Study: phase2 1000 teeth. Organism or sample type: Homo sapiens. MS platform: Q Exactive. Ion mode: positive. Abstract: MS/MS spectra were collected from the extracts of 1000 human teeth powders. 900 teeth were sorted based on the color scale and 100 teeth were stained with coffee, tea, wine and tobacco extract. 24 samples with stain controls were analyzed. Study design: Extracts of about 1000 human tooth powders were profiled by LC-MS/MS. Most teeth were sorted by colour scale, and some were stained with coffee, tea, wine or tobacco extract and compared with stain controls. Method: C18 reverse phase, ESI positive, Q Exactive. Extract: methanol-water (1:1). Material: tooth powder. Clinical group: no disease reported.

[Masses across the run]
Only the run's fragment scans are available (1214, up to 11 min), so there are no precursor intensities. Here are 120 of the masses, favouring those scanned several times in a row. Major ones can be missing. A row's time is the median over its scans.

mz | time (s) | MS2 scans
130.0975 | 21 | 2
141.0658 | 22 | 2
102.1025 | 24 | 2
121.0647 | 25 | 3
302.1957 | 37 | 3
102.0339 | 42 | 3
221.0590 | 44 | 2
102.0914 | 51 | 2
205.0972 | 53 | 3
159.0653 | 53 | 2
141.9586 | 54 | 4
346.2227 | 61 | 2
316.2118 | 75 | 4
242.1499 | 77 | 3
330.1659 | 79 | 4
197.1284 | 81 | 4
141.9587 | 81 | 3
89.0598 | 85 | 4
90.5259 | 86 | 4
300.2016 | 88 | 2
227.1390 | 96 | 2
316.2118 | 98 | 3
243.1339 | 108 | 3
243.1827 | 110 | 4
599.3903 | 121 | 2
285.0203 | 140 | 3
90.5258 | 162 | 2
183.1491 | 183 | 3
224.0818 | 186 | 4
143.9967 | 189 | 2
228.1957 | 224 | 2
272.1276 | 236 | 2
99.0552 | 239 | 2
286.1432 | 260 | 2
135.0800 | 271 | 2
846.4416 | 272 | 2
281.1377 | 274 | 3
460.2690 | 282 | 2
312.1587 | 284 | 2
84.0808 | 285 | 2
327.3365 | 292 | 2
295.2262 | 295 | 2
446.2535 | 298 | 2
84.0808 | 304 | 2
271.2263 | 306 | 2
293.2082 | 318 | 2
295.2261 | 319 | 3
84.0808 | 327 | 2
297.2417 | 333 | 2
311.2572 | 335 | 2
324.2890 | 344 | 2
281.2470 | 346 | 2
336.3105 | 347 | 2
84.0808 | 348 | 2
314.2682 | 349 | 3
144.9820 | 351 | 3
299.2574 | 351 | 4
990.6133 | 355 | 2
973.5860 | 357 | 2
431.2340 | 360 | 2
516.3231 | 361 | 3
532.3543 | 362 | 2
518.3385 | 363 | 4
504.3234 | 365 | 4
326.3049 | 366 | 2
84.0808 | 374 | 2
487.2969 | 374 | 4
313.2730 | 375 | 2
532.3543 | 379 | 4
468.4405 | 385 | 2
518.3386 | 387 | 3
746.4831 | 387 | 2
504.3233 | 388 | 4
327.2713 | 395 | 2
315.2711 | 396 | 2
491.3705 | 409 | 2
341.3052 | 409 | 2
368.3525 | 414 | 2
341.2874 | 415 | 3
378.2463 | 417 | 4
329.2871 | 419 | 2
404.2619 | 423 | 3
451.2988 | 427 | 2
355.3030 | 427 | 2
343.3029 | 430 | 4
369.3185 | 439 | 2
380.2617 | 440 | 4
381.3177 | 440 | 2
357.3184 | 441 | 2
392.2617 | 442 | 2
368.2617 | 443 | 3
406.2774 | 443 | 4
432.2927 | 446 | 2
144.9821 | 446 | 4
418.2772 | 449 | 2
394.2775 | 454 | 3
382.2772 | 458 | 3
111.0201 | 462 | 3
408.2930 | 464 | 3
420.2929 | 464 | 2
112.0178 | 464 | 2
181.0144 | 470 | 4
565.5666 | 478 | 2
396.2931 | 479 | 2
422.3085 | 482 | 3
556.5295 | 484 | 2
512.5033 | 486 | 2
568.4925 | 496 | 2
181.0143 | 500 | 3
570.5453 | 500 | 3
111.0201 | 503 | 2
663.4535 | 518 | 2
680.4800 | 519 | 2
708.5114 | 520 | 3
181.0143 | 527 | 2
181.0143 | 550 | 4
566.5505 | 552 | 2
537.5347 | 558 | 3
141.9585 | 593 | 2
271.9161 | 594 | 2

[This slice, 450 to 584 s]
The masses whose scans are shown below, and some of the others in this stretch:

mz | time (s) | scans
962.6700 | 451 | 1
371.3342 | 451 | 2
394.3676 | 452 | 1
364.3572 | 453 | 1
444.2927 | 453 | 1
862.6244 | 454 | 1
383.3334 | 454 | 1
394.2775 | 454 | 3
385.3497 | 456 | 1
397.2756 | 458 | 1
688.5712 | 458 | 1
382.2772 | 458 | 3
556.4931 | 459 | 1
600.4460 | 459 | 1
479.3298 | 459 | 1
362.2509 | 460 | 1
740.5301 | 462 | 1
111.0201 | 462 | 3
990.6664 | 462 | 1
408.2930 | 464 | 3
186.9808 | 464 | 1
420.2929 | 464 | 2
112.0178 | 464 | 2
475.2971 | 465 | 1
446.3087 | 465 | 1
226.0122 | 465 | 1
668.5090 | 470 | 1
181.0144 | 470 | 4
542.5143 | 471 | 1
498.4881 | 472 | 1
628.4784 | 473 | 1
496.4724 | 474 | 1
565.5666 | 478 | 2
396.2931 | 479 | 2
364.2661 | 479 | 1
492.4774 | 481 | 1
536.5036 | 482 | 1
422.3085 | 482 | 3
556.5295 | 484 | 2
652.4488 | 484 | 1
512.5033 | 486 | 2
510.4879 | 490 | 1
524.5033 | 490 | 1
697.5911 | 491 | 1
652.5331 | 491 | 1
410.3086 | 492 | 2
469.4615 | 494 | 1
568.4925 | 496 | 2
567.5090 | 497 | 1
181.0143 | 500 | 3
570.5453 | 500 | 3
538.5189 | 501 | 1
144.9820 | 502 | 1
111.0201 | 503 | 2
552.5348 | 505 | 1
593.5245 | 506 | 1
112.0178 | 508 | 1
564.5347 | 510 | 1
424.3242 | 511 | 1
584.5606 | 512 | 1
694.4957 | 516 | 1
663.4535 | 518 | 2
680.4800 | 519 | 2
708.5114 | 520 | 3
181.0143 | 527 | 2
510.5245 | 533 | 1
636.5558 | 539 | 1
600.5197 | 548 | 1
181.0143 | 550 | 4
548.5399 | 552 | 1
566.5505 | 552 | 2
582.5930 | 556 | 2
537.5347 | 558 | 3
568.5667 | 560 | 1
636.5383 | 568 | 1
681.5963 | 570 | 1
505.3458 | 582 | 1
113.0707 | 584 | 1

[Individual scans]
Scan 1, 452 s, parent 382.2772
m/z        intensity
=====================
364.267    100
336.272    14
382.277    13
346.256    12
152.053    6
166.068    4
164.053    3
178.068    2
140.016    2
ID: Ion C22H40NO2S+, likely [M+H]+ of C22H39NO2S; structure open.
Peaks: 152.053: C8H10NS+ | 336.272: C21H38NS+ (loss of CH2O2) | 346.256: C22H36NS+ (loss of 2 H2O) | 364.267: C22H38NOS+ (loss of H2O) | 382.277: precursor

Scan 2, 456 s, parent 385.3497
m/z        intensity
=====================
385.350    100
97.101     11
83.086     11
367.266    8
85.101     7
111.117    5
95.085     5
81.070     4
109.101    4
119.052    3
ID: Ion formula probably C24H49OS+.
Peaks: 81.070: C6H9+ | 83.086: C6H11+ | 85.101: C6H13+ | 95.085: C7H11+ | 97.101: C7H13+ | 109.101: C8H13+ | 111.117: C8H15+ | 119.052: C5H11OS+ | 385.350: precursor

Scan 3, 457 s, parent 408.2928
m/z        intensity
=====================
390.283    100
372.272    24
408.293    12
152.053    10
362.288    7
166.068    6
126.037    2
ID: Ion formula probably C24H42NO2S+.
Peaks: 152.053: C8H10NS+ | 166.068: C9H12NS+ | 362.288: C23H40NS+ (loss of CH2O2) | 372.272: C24H38NS+ (loss of 2 H2O) | 390.283: C24H40NOS+ (loss of H2O) | 408.293: precursor

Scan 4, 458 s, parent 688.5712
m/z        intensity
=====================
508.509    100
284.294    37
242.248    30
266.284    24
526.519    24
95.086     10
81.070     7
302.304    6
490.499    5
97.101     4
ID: Tentatively the lipid HexCer 33:0;O2 (C39H77NO8, [M+H]+).
Peaks: 81.070: C6H9+ | 95.086: C7H11+ | 97.101: C7H13+ | 242.248: C15H32NO+ | 266.284: C18H36N+ | 284.294: C18H38NO+ | 302.304: C18H40NO2+ | 490.499: C33H64NO+ (loss of C6H14O7) | 508.509: C33H66NO2+ (loss of C6H12O6) | 526.519: C33H68NO3+ (loss of C6H10O5)

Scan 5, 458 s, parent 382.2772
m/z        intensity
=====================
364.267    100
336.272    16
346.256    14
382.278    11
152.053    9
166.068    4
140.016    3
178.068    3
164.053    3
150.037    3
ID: Ion C22H40NO2S+, likely [M+H]+ of C22H39NO2S; structure open.
Peaks: 152.053: C8H10NS+ | 166.068: C9H12NS+ | 336.272: C21H38NS+ (loss of CH2O2) | 346.256: C22H36NS+ (loss of 2 H2O) | 364.267: C22H38NOS+ (loss of H2O) | 382.278: precursor

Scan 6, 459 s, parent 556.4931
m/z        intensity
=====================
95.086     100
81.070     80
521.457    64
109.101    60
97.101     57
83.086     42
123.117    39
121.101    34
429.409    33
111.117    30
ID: Ion formula probably C33H66NO5+.
Peaks: 81.070: C6H9+ | 83.086: C6H11+ | 95.086: C7H11+ | 97.101: C7H13+ | 109.101: C8H13+ | 111.117: C8H15+ | 121.101: C9H13+ | 123.117: C9H15+ | 429.409: C30H53O+ | 521.457: C33H61O4+ (loss of H2O + NH3)

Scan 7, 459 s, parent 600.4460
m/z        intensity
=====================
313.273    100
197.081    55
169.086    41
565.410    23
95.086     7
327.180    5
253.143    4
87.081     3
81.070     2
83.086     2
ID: Ion C33H62NO8+, likely [M+NH4]+ of C33H58O8; structure open.
Peaks: 95.086: C7H11+ | 169.086: C9H13O3+ | 197.081: C10H13O4+ | 253.143: C14H21O4+ | 313.273: C19H37O3+ | 327.180: C17H27O6+ | 565.410: C33H57O7+ (loss of H2O + NH3)

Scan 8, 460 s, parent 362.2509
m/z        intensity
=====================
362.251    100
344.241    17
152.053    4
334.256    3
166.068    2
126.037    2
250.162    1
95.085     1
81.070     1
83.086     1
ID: Ion formula probably C22H36NOS+.
Peaks: 81.070: C6H9+ | 83.086: C6H11+ | 95.085: C7H11+ | 126.037: C6H8NS+ | 152.053: C8H10NS+ | 166.068: C9H12NS+ (loss of C13H24O) | 250.162: C15H24NS+ (loss of C7H12O) | 334.256: C21H36NS+ (loss of CO) | 344.241: C22H34NS+ (loss of H2O) | 362.251: precursor

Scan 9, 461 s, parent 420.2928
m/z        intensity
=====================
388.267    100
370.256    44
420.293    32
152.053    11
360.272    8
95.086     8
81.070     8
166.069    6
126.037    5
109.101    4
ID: Precursor loses CH4O to 388.267. Candidate ion formulas, none certain: C25H42NO2S+ 0.88. If right, neutral C25H41NO2S, [M+H]+. If C25H42NO2S+: assigned product ions: 388.267 C24H38NOS+, 370.256 C24H36NS+, 360.272 C23H38NS+, 166.069 C9H12NS+, 152.053 C8H10NS+, 126.037 C6H8NS+, 95.086 C7H11+, 81.070 C6H9+.

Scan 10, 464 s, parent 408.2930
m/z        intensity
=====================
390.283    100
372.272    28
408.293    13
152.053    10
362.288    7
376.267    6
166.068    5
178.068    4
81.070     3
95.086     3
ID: Ion formula probably C24H42NO2S+.
Peaks: 152.053: C8H10NS+ | 166.068: C9H12NS+ | 178.068: C10H12NS+ | 362.288: C23H40NS+ (loss of CH2O2) | 372.272: C24H38NS+ (loss of 2 H2O) | 376.267: C23H38NOS+ (loss of CH4O) | 390.283: C24H40NOS+ (loss of H2O) | 408.293: precursor

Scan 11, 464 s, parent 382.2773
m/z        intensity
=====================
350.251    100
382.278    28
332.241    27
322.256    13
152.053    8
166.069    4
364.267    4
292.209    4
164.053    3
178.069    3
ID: Ion C22H40NO2S+, likely [M+H]+ of C22H39NO2S; structure open.
Peaks: 152.053: C8H10NS+ | 166.069: C9H12NS+ | 322.256: C20H36NS+ (loss of C2H4O2) | 332.241: C21H34NS+ | 350.251: C21H36NOS+ (loss of CH4O) | 364.267: C22H38NOS+ (loss of H2O) | 382.278: precursor

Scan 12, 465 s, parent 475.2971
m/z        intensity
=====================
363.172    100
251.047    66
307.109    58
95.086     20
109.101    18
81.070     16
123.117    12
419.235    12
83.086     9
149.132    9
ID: Ion C28H44O4P+, likely [M+H]+ of C28H43O4P; structure open. Class: Organic phosphoric acids and derivatives.
Peaks: 81.070: C6H9+ | 83.086: C6H11+ | 95.086: C7H11+ | 109.101: C8H13+ | 123.117: C9H15+ | 149.132: C11H17+ | 251.047: C12H12O4P+ | 307.109: C16H20O4P+ (loss of C12H24) | 363.172: C20H28O4P+ (loss of C8H16) | 419.235: C24H36O4P+ (loss of C4H8)
Possible structures for C28H43O4P [M+H]+ (probability): bis(2,4-ditert-butylphenyl) hydrogen phosphate, CC(C)(C)c1ccc(OP(=O)(O)Oc2ccc(C(C)(C)C)cc2C(C)(C)C)c(C(C)(C)C)c1, p=34% | none of these, p=66%

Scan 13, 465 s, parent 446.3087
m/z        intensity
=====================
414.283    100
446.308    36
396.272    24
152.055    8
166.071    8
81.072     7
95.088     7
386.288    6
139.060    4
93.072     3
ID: Ion formula probably C27H44NO2S+.
Peaks: 386.288: C25H40NS+ (loss of C2H4O2) | 396.272: C26H38NS+ | 414.283: C26H40NOS+ (loss of CH4O) | 446.308: precursor

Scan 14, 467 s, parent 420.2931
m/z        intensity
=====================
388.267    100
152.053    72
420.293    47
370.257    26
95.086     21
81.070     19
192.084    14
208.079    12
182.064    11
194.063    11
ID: Formula only (level 4): C25H41NO2S, [M+H]+.
Peaks: 81.070: C6H9+ | 95.086: C7H11+ | 152.053: C8H10NS+ | 182.064: C9H12NOS+ | 192.084: C11H14NS+ | 194.063: C10H12NOS+ | 208.079: C11H14NOS+ | 370.257: C24H36NS+ | 388.267: C24H38NOS+ (loss of CH4O) | 420.293: precursor

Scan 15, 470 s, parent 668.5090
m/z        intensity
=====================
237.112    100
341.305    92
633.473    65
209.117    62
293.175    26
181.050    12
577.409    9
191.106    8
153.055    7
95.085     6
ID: Ion C38H70NO8+, likely [M+NH4]+ of C38H66O8; structure open. Class: Glycerolipids.
Peaks: 95.085: C7H11+ | 153.055: C8H9O3+ | 181.050: C9H9O4+ | 191.106: C12H15O2+ | 209.117: C12H17O3+ | 237.112: C13H17O4+ | 293.175: C17H25O4+ | 341.305: C21H41O3+ | 633.473: C38H65O7+ (loss of H2O + NH3)

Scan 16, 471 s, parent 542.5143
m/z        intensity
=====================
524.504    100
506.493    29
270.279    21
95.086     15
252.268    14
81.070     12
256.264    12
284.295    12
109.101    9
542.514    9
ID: Ion C33H68NO4+, likely [M+H]+ of C33H67NO4; structure open. Class: Sphingolipids.
Peaks: 81.070: C6H9+ | 95.086: C7H11+ | 109.101: C8H13+ | 252.268: C17H34N+ | 256.264: C16H34NO+ | 270.279: C17H36NO+ | 284.295: C18H38NO+ | 506.493: C33H64NO2+ (loss of 2 H2O) | 524.504: C33H66NO3+ (loss of H2O) | 542.514: precursor

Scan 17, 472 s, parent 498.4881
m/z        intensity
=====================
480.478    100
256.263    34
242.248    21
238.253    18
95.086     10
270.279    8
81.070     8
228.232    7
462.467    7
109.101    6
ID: Ion C31H64NO3+, likely [M+H]+ of C31H63NO3; structure open. Class: Sphingolipids.
Peaks: 81.070: C6H9+ | 95.086: C7H11+ | 109.101: C8H13+ | 228.232: C14H30NO+ | 238.253: C16H32N+ | 242.248: C15H32NO+ | 256.263: C16H34NO+ | 270.279: C17H36NO+ | 462.467: C31H60NO+ (loss of 2 H2O) | 480.478: C31H62NO2+ (loss of H2O)

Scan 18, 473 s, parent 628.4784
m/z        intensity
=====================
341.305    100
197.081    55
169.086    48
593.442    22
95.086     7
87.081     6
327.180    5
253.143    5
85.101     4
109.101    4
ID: Ion C35H66NO8+, likely [M+NH4]+ of C35H62O8; structure open. Class: Glycerolipids.
Peaks: 87.081: C5H11O+ | 95.086: C7H11+ | 169.086: C9H13O3+ | 197.081: C10H13O4+ | 253.143: C14H21O4+ | 327.180: C17H27O6+ | 341.305: C21H41O3+ | 593.442: C35H61O7+ (loss of H2O + NH3)

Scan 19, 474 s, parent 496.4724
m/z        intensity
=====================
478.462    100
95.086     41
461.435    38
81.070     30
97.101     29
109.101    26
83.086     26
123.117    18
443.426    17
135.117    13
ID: [M+H]+ of C31H61NO3; a weak lead is 31-amino-31-oxohentriacontanoic acid, NC(=O)CCCCCCCCCCCCCCCCCCCCCCCCCCCCCC(=O)O or something close to it. Class: Fatty Acyls.
Peaks: 81.070: C6H9+ | 83.086: C6H11+ | 95.086: C7H11+ | 97.101: C7H13+ | 109.101: C8H13+ | 123.117: C9H15+ | 135.117: C10H15+ | 443.426: C31H55O+ (loss of 2 H2O + NH3) | 461.435: C31H57O2+ (loss of H2O + NH3) | 478.462: C31H60NO2+ (loss of H2O)

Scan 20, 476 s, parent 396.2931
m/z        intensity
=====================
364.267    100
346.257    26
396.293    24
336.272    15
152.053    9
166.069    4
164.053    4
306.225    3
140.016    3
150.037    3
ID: Ion C23H42NO2S+, likely [M+H]+ of C23H41NO2S; structure open.
Peaks: 152.053: C8H10NS+ | 166.069: C9H12NS+ | 336.272: C21H38NS+ (loss of C2H4O2) | 346.257: C22H36NS+ | 364.267: C22H38NOS+ (loss of CH4O) | 396.293: precursor

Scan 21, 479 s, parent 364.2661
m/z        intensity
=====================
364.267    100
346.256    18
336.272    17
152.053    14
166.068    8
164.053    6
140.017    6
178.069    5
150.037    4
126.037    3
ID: Ion formula probably C22H38NOS+.
Peaks: 126.037: C6H8NS+ | 140.017: C6H6NOS+ | 150.037: C8H8NS+ | 152.053: C8H10NS+ | 164.053: C9H10NS+ | 166.068: C9H12NS+ (loss of C13H26O) | 178.069: C10H12NS+ (loss of C12H26O) | 336.272: C21H38NS+ (loss of CO) | 346.256: C22H36NS+ (loss of H2O) | 364.267: precursor

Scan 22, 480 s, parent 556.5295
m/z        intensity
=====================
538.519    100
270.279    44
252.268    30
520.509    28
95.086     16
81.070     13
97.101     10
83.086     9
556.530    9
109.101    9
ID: Ion C34H70NO4+, likely [M+H]+ of C34H69NO4; structure open. Class: Sphingolipids.
Peaks: 81.070: C6H9+ | 83.086: C6H11+ | 95.086: C7H11+ | 97.101: C7H13+ | 109.101: C8H13+ | 252.268: C17H34N+ | 270.279: C17H36NO+ | 520.509: C34H66NO2+ (loss of 2 H2O) | 538.519: C34H68NO3+ (loss of H2O) | 556.530: precursor

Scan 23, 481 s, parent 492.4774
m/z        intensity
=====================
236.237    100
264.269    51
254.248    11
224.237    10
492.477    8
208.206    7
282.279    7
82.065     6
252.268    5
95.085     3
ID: Cer 32:1;O2, C32H63NO3, [M+H-H2O]+; ceramide by its class-specific fragments.
Peaks: 82.065: C5H8N+ | 208.206: C14H26N+ | 224.237: C15H30N+ | 236.237: C16H30N+ | 252.268: C17H34N+ | 254.248: C16H32NO+ | 264.269: C18H34N+ | 282.279: C18H36NO+ | 492.477: precursor

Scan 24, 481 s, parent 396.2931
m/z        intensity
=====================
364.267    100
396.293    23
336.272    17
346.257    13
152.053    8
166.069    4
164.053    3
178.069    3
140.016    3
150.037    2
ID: Ion C23H42NO2S+, likely [M+H]+ of C23H41NO2S; structure open.
Peaks: 152.053: C8H10NS+ | 166.069: C9H12NS+ | 336.272: C21H38NS+ (loss of C2H4O2) | 346.257: C22H36NS+ | 364.267: C22H38NOS+ (loss of CH4O) | 396.293: precursor

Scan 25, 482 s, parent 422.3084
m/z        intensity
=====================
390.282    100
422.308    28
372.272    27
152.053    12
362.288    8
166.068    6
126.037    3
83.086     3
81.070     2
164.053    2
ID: Ion formula probably C25H44NO2S+.
Peaks: 152.053: C8H10NS+ | 166.068: C9H12NS+ | 362.288: C23H40NS+ (loss of C2H4O2) | 372.272: C24H38NS+ | 390.282: C24H40NOS+ (loss of CH4O) | 422.308: precursor

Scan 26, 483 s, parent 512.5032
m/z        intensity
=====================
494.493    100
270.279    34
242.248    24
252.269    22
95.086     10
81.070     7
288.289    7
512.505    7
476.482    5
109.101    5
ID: Ion C32H66NO3+, likely [M+H]+ of C32H65NO3; structure open. Class: Sphingolipids.
Peaks: 81.070: C6H9+ | 95.086: C7H11+ | 109.101: C8H13+ | 242.248: C15H32NO+ | 252.269: C17H34N+ | 270.279: C17H36NO+ | 288.289: C17H38NO2+ | 476.482: C32H62NO+ (loss of 2 H2O) | 494.493: C32H64NO2+ (loss of H2O) | 512.505: precursor

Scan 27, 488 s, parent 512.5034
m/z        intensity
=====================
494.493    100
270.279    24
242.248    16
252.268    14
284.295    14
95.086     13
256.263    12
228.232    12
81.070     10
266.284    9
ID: Ion C32H66NO3+, likely [M+H]+ of C32H65NO3; structure open. Class: Sphingolipids.
Peaks: 81.070: C6H9+ | 95.086: C7H11+ | 228.232: C14H30NO+ | 242.248: C15H32NO+ | 252.268: C17H34N+ | 256.263: C16H34NO+ | 266.284: C18H36N+ | 270.279: C17H36NO+ | 284.295: C18H38NO+ | 494.493: C32H64NO2+ (loss of H2O)

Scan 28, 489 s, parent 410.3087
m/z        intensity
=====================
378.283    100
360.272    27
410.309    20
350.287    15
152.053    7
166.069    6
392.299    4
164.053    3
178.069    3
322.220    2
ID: Ion C24H44NO2S+, likely [M+H]+ of C24H43NO2S; structure open.
Peaks: 152.053: C8H10NS+ | 166.069: C9H12NS+ | 350.287: C22H40NS+ (loss of C2H4O2) | 360.272: C23H38NS+ | 378.283: C23H40NOS+ (loss of CH4O) | 392.299: C24H42NOS+ (loss of H2O) | 410.309: precursor

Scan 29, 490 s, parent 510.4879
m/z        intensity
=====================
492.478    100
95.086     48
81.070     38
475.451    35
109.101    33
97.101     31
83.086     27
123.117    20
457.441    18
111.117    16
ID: [M+H]+ of C32H63NO3; a weak lead is 32-amino-32-oxodotriacontanoic acid, NC(=O)CCCCCCCCCCCCCCCCCCCCCCCCCCCCCCC(=O)O or something close to it.
Peaks: 81.070: C6H9+ | 83.086: C6H11+ | 95.086: C7H11+ | 97.101: C7H13+ | 109.101: C8H13+ | 111.117: C8H15+ | 123.117: C9H15+ | 457.441: C32H57O+ (loss of 2 H2O + NH3) | 475.451: C32H59O2+ (loss of H2O + NH3) | 492.478: C32H62NO2+ (loss of H2O)

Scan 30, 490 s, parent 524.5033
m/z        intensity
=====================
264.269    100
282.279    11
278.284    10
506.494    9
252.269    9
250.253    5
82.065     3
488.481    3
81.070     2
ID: The fragments point to ceramide: Cer 18:1;O2/15:0, C33H65NO3, [M+H]+.
Peaks: 250.253: C17H32N+ | 252.269: C17H34N+ | 264.269: C18H34N+ | 278.284: C19H36N+ | 282.279: C18H36NO+ | 506.494: C33H64NO2+ (loss of H2O)

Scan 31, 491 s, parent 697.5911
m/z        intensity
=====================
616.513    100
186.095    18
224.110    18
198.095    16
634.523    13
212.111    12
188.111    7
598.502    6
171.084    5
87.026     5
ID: Candidate ion formulas, none certain: C41H81N2O4S+ 0.23.

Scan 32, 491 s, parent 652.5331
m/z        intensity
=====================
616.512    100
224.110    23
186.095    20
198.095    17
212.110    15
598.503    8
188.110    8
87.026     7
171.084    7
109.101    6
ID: Precursor loses 2 H2O to 616.512. Small ions: 109.101 C8H13+. Candidate ion formulas, none certain: C39H74NO4S+ 0.40.

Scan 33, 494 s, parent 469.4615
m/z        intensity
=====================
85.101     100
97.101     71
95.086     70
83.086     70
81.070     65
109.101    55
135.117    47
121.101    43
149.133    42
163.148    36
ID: Ion C30H61O3+, likely [M+H]+ of C30H60O3; structure open.
Peaks: 81.070: C6H9+ | 83.086: C6H11+ | 85.101: C6H13+ | 95.086: C7H11+ | 97.101: C7H13+ | 109.101: C8H13+ | 121.101: C9H13+ | 135.117: C10H15+ | 149.133: C11H17+ | 163.148: C12H19+

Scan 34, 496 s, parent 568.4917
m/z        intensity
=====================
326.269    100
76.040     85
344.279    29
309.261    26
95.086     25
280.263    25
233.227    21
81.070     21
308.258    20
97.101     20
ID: Ion C34H66NO5+, likely [M+H]+ of C34H65NO5; structure open. Class: Carboxylic acids and derivatives.
Peaks: 76.040: C2H6NO2+ | 81.070: C6H9+ | 95.086: C7H11+ | 97.101: C7H13+ | 233.227: C17H29+ | 280.263: C18H34NO+ | 308.258: C19H34NO2+ | 326.269: C19H36NO3+ | 344.279: C19H38NO4+
Possible structures for C34H65NO5 [M+H]+ (probability): CC(C)CCCCCCCCCCCC(=O)OC(CCCCCCCCCCCC(C)C)CC(=O)NCC(=O)O, p=48% | none of these, p=52%

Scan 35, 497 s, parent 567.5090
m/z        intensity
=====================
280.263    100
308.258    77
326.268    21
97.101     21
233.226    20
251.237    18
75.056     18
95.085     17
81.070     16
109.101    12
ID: Ion C34H67N2O4+, likely [M+H]+ of C34H66N2O4; structure open.
Peaks: 75.056: C2H7N2O+ | 81.070: C6H9+ | 95.085: C7H11+ | 97.101: C7H13+ | 109.101: C8H13+ | 233.226: C17H29+ | 251.237: C17H31O+ | 280.263: C18H34NO+ | 308.258: C19H34NO2+ | 326.268: C19H36NO3+
Possible structures for C34H66N2O4 [M+H]+ (probability): CC(C)CCCCCCCCCCCC(=O)OC(CCCCCCCCCCCC(C)C)CC(=O)NCC(N)=O (in silico), p=22% | none of these, p=78%

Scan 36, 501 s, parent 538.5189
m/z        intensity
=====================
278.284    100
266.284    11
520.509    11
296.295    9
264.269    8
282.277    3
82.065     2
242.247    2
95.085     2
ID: Tentatively the lipid Cer 34:1;O2 (C34H67NO3, [M+H]+).
Peaks: 264.269: C18H34N+ | 266.284: C18H36N+ | 278.284: C19H36N+ | 296.295: C19H38NO+ | 520.509: C34H66NO2+ (loss of H2O)

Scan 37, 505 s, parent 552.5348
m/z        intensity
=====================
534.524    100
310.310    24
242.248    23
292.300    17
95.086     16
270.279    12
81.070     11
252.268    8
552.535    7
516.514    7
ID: Ion formula C35H70NO3+; adduct and structure open. Class: Sphingolipids.
Peaks: 81.070: C6H9+ | 95.086: C7H11+ | 242.248: C15H32NO+ | 252.268: C17H34N+ | 270.279: C17H36NO+ | 292.300: C20H38N+ | 310.310: C20H40NO+ | 516.514: C35H66NO+ (loss of 2 H2O) | 534.524: C35H68NO2+ (loss of H2O) | 552.535: precursor

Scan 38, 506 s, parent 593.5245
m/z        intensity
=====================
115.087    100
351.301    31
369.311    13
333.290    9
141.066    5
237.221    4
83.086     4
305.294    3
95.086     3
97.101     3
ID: Level 4: C36H69N2O4+.
Peaks: 115.087: C5H11N2O+ | 141.066: C6H9N2O2+ | 237.221: C16H29O+ | 333.290: C21H37N2O+ | 351.301: C21H39N2O2+ | 369.311: C21H41N2O3+

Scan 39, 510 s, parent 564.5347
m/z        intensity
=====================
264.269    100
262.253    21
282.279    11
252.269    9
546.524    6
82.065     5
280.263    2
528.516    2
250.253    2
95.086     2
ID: Lipid: Cer 18:1;O2/18:1 (C36H69NO3, [M+H]+). Double-bond positions are not determined.
Peaks: 82.065: C5H8N+ | 252.269: C17H34N+ | 262.253: C18H32N+ | 264.269: C18H34N+ | 282.279: C18H36NO+ | 546.524: C36H68NO2+ (loss of H2O)

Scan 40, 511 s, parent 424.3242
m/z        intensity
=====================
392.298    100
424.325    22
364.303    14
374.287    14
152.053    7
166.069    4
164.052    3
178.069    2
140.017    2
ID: Ion formula probably C25H46NO2S+.
Peaks: 152.053: C8H10NS+ | 364.303: C23H42NS+ (loss of C2H4O2) | 374.287: C24H40NS+ | 392.298: C24H42NOS+ (loss of CH4O) | 424.325: precursor

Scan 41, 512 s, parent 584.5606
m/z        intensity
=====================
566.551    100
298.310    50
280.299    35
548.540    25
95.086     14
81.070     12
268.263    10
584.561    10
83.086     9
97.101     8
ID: Ion C36H74NO4+, likely [M+H]+ of C36H73NO4; structure open. Class: Sphingolipids.
Peaks: 81.070: C6H9+ | 83.086: C6H11+ | 95.086: C7H11+ | 97.101: C7H13+ | 268.263: C17H34NO+ | 280.299: C19H38N+ | 298.310: C19H40NO+ | 548.540: C36H70NO2+ (loss of 2 H2O) | 566.551: C36H72NO3+ (loss of H2O) | 584.561: precursor

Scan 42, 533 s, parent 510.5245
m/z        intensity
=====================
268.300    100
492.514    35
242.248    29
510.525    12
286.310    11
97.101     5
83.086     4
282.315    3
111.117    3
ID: Ion C33H68NO2+, likely [M+H]+ of C33H67NO2; structure open.
Peaks: 83.086: C6H11+ | 97.101: C7H13+ | 242.248: C15H32NO+ | 268.300: C18H38N+ | 286.310: C18H40NO+ | 492.514: C33H66NO+ (loss of H2O) | 510.525: precursor
Possible structures for C33H67NO2 [M+H]+ (probability): CCCCCCCCCCCCCCCC(O)C(C)NC(=O)CCCCCCCCCCCCCC (in silico), p=20% | CCCCCCCCCCCCCCCCC(CO)NC(=O)CCCCCCCCCCCCCC (in silico), p=3% | none of these, p=77%

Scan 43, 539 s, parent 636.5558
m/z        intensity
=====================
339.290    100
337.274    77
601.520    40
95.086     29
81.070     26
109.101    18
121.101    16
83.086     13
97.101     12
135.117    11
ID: DG 18:1_18:2, C39H70O5, [M+NH4]+; diacylglycerol by its class-specific fragments. Chain lengths come from the fragments; sn-positions and double-bond positions are open.
Peaks: 81.070: C6H9+ | 83.086: C6H11+ | 95.086: C7H11+ | 97.101: C7H13+ | 109.101: C8H13+ | 121.101: C9H13+ | 135.117: C10H15+ | 337.274: C21H37O3+ | 339.290: C21H39O3+ | 601.520: C39H69O4+ (loss of H2O + NH3)

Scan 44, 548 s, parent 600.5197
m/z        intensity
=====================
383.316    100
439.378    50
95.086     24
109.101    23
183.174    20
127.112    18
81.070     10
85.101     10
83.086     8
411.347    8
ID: [M+NH4]+ of TG 32:0, C35H66O6 (rule-based lipid annotation).
Peaks: 81.070: C6H9+ | 83.086: C6H11+ | 85.101: C6H13+ | 95.086: C7H11+ | 109.101: C8H13+ | 127.112: C8H15O+ | 183.174: C12H23O+ | 383.316: C23H43O4+ | 411.347: C25H47O4+ (loss of C10H23NO2) | 439.378: C27H51O4+ (loss of C8H19NO2)

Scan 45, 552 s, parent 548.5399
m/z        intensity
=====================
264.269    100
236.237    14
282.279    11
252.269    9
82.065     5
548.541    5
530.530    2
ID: ceramide; Cer 18:1;O2/18:0; C36H71NO3; [M+H-H2O]+.
Peaks: 82.065: C5H8N+ | 236.237: C16H30N+ | 252.269: C17H34N+ | 264.269: C18H34N+ | 282.279: C18H36NO+ | 548.541: precursor

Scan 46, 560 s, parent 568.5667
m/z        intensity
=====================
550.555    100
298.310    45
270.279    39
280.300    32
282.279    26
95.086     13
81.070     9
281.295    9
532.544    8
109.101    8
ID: Tentatively the lipid Cer 36:0;O2 (C36H73NO3, [M+H]+).
Peaks: 81.070: C6H9+ | 95.086: C7H11+ | 109.101: C8H13+ | 270.279: C17H36NO+ | 280.300: C19H38N+ | 282.279: C18H36NO+ | 298.310: C19H40NO+ | 532.544: C36H70NO+ (loss of 2 H2O) | 550.555: C36H72NO2+ (loss of H2O)

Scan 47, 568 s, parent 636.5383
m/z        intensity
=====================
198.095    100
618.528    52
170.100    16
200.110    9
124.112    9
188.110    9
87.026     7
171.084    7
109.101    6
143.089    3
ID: Formula C39H73NO3S ([M+H]+), rings plus double bonds: 4. No structure assigned.
Peaks: 87.026: C4H7S+ | 109.101: C8H13+ | 124.112: C8H14N+ | 170.100: C9H16NS+ | 171.084: C9H15OS+ | 188.110: C9H18NOS+ | 198.095: C10H16NOS+ | 200.110: C10H18NOS+ | 618.528: C39H72NO2S+ (loss of H2O)

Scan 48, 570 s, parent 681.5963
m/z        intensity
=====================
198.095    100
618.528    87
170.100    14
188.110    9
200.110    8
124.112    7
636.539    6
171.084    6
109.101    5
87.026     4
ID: Candidate ion formulas, none certain: C41H81N2O3S+ 0.82. If right, neutral C41H80N2O3S, [M+H]+. If C41H81N2O3S+: fragment formulas: 636.539 C39H74NO3S+, 618.528 C39H72NO2S+, 200.110 C10H18NOS+, 198.095 C10H16NOS+, 188.110 C9H18NOS+, 171.084 C9H15OS+, 170.100 C9H16NS+, 124.112 C8H14N+, 109.101 C8H13+, 87.026 C4H7S+.

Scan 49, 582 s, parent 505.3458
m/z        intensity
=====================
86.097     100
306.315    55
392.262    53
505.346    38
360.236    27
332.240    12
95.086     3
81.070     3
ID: Ion formula probably C29H49N2O3S+.
Peaks: 86.097: C5H12N+ | 306.315: C21H40N+ (loss of C8H9NO3S) | 332.240: C21H34NS+ (loss of C8H15NO3) | 360.236: C22H34NOS+ (loss of C7H15NO2) | 392.262: C23H38NO2S+ (loss of C6H11NO) | 505.346: precursor

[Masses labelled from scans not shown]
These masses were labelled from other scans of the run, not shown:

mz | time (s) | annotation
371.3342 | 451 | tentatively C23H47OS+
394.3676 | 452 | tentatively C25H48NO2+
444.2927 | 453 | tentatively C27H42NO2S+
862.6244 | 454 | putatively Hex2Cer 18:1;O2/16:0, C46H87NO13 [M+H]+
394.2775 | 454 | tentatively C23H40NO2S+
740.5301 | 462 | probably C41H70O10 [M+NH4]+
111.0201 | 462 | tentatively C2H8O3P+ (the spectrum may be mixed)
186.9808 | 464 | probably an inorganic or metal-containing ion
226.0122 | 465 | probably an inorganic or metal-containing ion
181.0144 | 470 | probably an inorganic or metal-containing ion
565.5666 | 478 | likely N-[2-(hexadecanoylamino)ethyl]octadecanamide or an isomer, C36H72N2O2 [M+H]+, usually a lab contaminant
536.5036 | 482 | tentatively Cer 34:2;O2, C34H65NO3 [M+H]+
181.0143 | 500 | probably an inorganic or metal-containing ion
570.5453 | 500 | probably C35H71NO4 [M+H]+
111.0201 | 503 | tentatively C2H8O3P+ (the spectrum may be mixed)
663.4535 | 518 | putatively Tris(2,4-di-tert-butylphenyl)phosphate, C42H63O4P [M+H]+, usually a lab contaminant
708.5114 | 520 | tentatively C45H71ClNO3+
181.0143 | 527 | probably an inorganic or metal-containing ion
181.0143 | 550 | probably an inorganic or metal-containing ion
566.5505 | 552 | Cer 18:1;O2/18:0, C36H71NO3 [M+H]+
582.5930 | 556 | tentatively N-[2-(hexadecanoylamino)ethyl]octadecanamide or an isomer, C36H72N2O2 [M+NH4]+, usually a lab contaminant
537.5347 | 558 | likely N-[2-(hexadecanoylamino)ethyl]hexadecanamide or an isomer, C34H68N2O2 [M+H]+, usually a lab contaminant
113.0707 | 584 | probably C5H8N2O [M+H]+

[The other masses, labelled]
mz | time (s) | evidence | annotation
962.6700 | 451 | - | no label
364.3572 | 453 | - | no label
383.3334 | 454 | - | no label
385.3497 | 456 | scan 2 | tentatively C24H49OS+
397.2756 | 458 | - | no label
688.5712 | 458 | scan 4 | tentatively HexCer 33:0;O2, C39H77NO8 [M+H]+
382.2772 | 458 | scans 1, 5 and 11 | probably C22H39NO2S [M+H]+
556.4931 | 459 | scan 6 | tentatively C33H66NO5+
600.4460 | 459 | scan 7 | probably C33H58O8 [M+NH4]+
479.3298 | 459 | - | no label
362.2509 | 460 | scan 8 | tentatively C22H36NOS+
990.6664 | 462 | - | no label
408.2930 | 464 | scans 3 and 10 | tentatively C24H42NO2S+
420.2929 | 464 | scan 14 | probably C25H41NO2S [M+H]+
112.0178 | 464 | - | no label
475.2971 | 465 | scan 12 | probably C28H43O4P [M+H]+
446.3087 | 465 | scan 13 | tentatively C27H44NO2S+
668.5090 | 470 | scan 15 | probably C38H66O8 [M+NH4]+
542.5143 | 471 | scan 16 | probably C33H67NO4 [M+H]+
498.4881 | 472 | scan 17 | probably C31H63NO3 [M+H]+
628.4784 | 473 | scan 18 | probably C35H62O8 [M+NH4]+
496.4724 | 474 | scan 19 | tentatively 31-amino-31-oxohentriacontanoic acid or an isomer, C31H61NO3 [M+H]+
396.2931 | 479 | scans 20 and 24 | probably C23H41NO2S [M+H]+
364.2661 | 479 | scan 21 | tentatively C22H38NOS+
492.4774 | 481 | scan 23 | Cer 32:1;O2, C32H63NO3 [M+H-H2O]+
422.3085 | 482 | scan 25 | tentatively C25H44NO2S+
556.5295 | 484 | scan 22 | probably C34H69NO4 [M+H]+
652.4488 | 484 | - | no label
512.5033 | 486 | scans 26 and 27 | probably C32H65NO3 [M+H]+
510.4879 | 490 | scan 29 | tentatively 32-amino-32-oxodotriacontanoic acid or an isomer, C32H63NO3 [M+H]+
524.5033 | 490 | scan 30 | Cer 18:1;O2/15:0, C33H65NO3 [M+H]+
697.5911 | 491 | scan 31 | no label
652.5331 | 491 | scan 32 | no label
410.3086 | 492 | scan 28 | probably C24H43NO2S [M+H]+
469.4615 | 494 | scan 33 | probably C30H60O3 [M+H]+
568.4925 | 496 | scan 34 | probably C34H65NO5 [M+H]+
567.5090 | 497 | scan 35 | probably C34H66N2O4 [M+H]+
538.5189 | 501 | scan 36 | tentatively Cer 34:1;O2, C34H67NO3 [M+H]+
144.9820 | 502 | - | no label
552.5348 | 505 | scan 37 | C35H70NO3+
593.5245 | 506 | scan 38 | C36H69N2O4+
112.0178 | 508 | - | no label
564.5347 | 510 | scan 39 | Cer 18:1;O2/18:1, C36H69NO3 [M+H]+
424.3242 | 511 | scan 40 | tentatively C25H46NO2S+
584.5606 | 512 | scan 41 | probably C36H73NO4 [M+H]+
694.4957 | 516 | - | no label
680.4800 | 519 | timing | probably [M+NH4]+ of the molecule that gives 663.4535 (putatively Tris(2,4-di-tert-butylphenyl)phosphate), usually a lab contaminant
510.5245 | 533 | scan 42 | probably C33H67NO2 [M+H]+
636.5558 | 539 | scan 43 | DG 18:1_18:2, C39H70O5 [M+NH4]+
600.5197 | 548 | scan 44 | TG 32:0, C35H66O6 [M+NH4]+
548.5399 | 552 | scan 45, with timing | probably [M+H-H2O]+ of the molecule that gives 566.5505 (Cer 18:1;O2/18:0)
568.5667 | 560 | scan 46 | tentatively Cer 36:0;O2, C36H73NO3 [M+H]+
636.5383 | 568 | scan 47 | probably C39H73NO3S [M+H]+
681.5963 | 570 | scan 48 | no label
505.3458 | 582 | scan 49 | tentatively C29H49N2O3S+

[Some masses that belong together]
- At 518 s, 2 masses probably come from one molecule, putatively Tris(2,4-di-tert-butylphenyl)phosphate (C42H63O4P), usually a lab contaminant: 663.4535 [M+H]+ and 680.4800 [M+NH4]+.
- At 552 s, 2 masses probably come from one molecule, Cer 18:1;O2/18:0 (C36H71NO3): 566.5505 [M+H]+ and 548.5399 [M+H-H2O]+.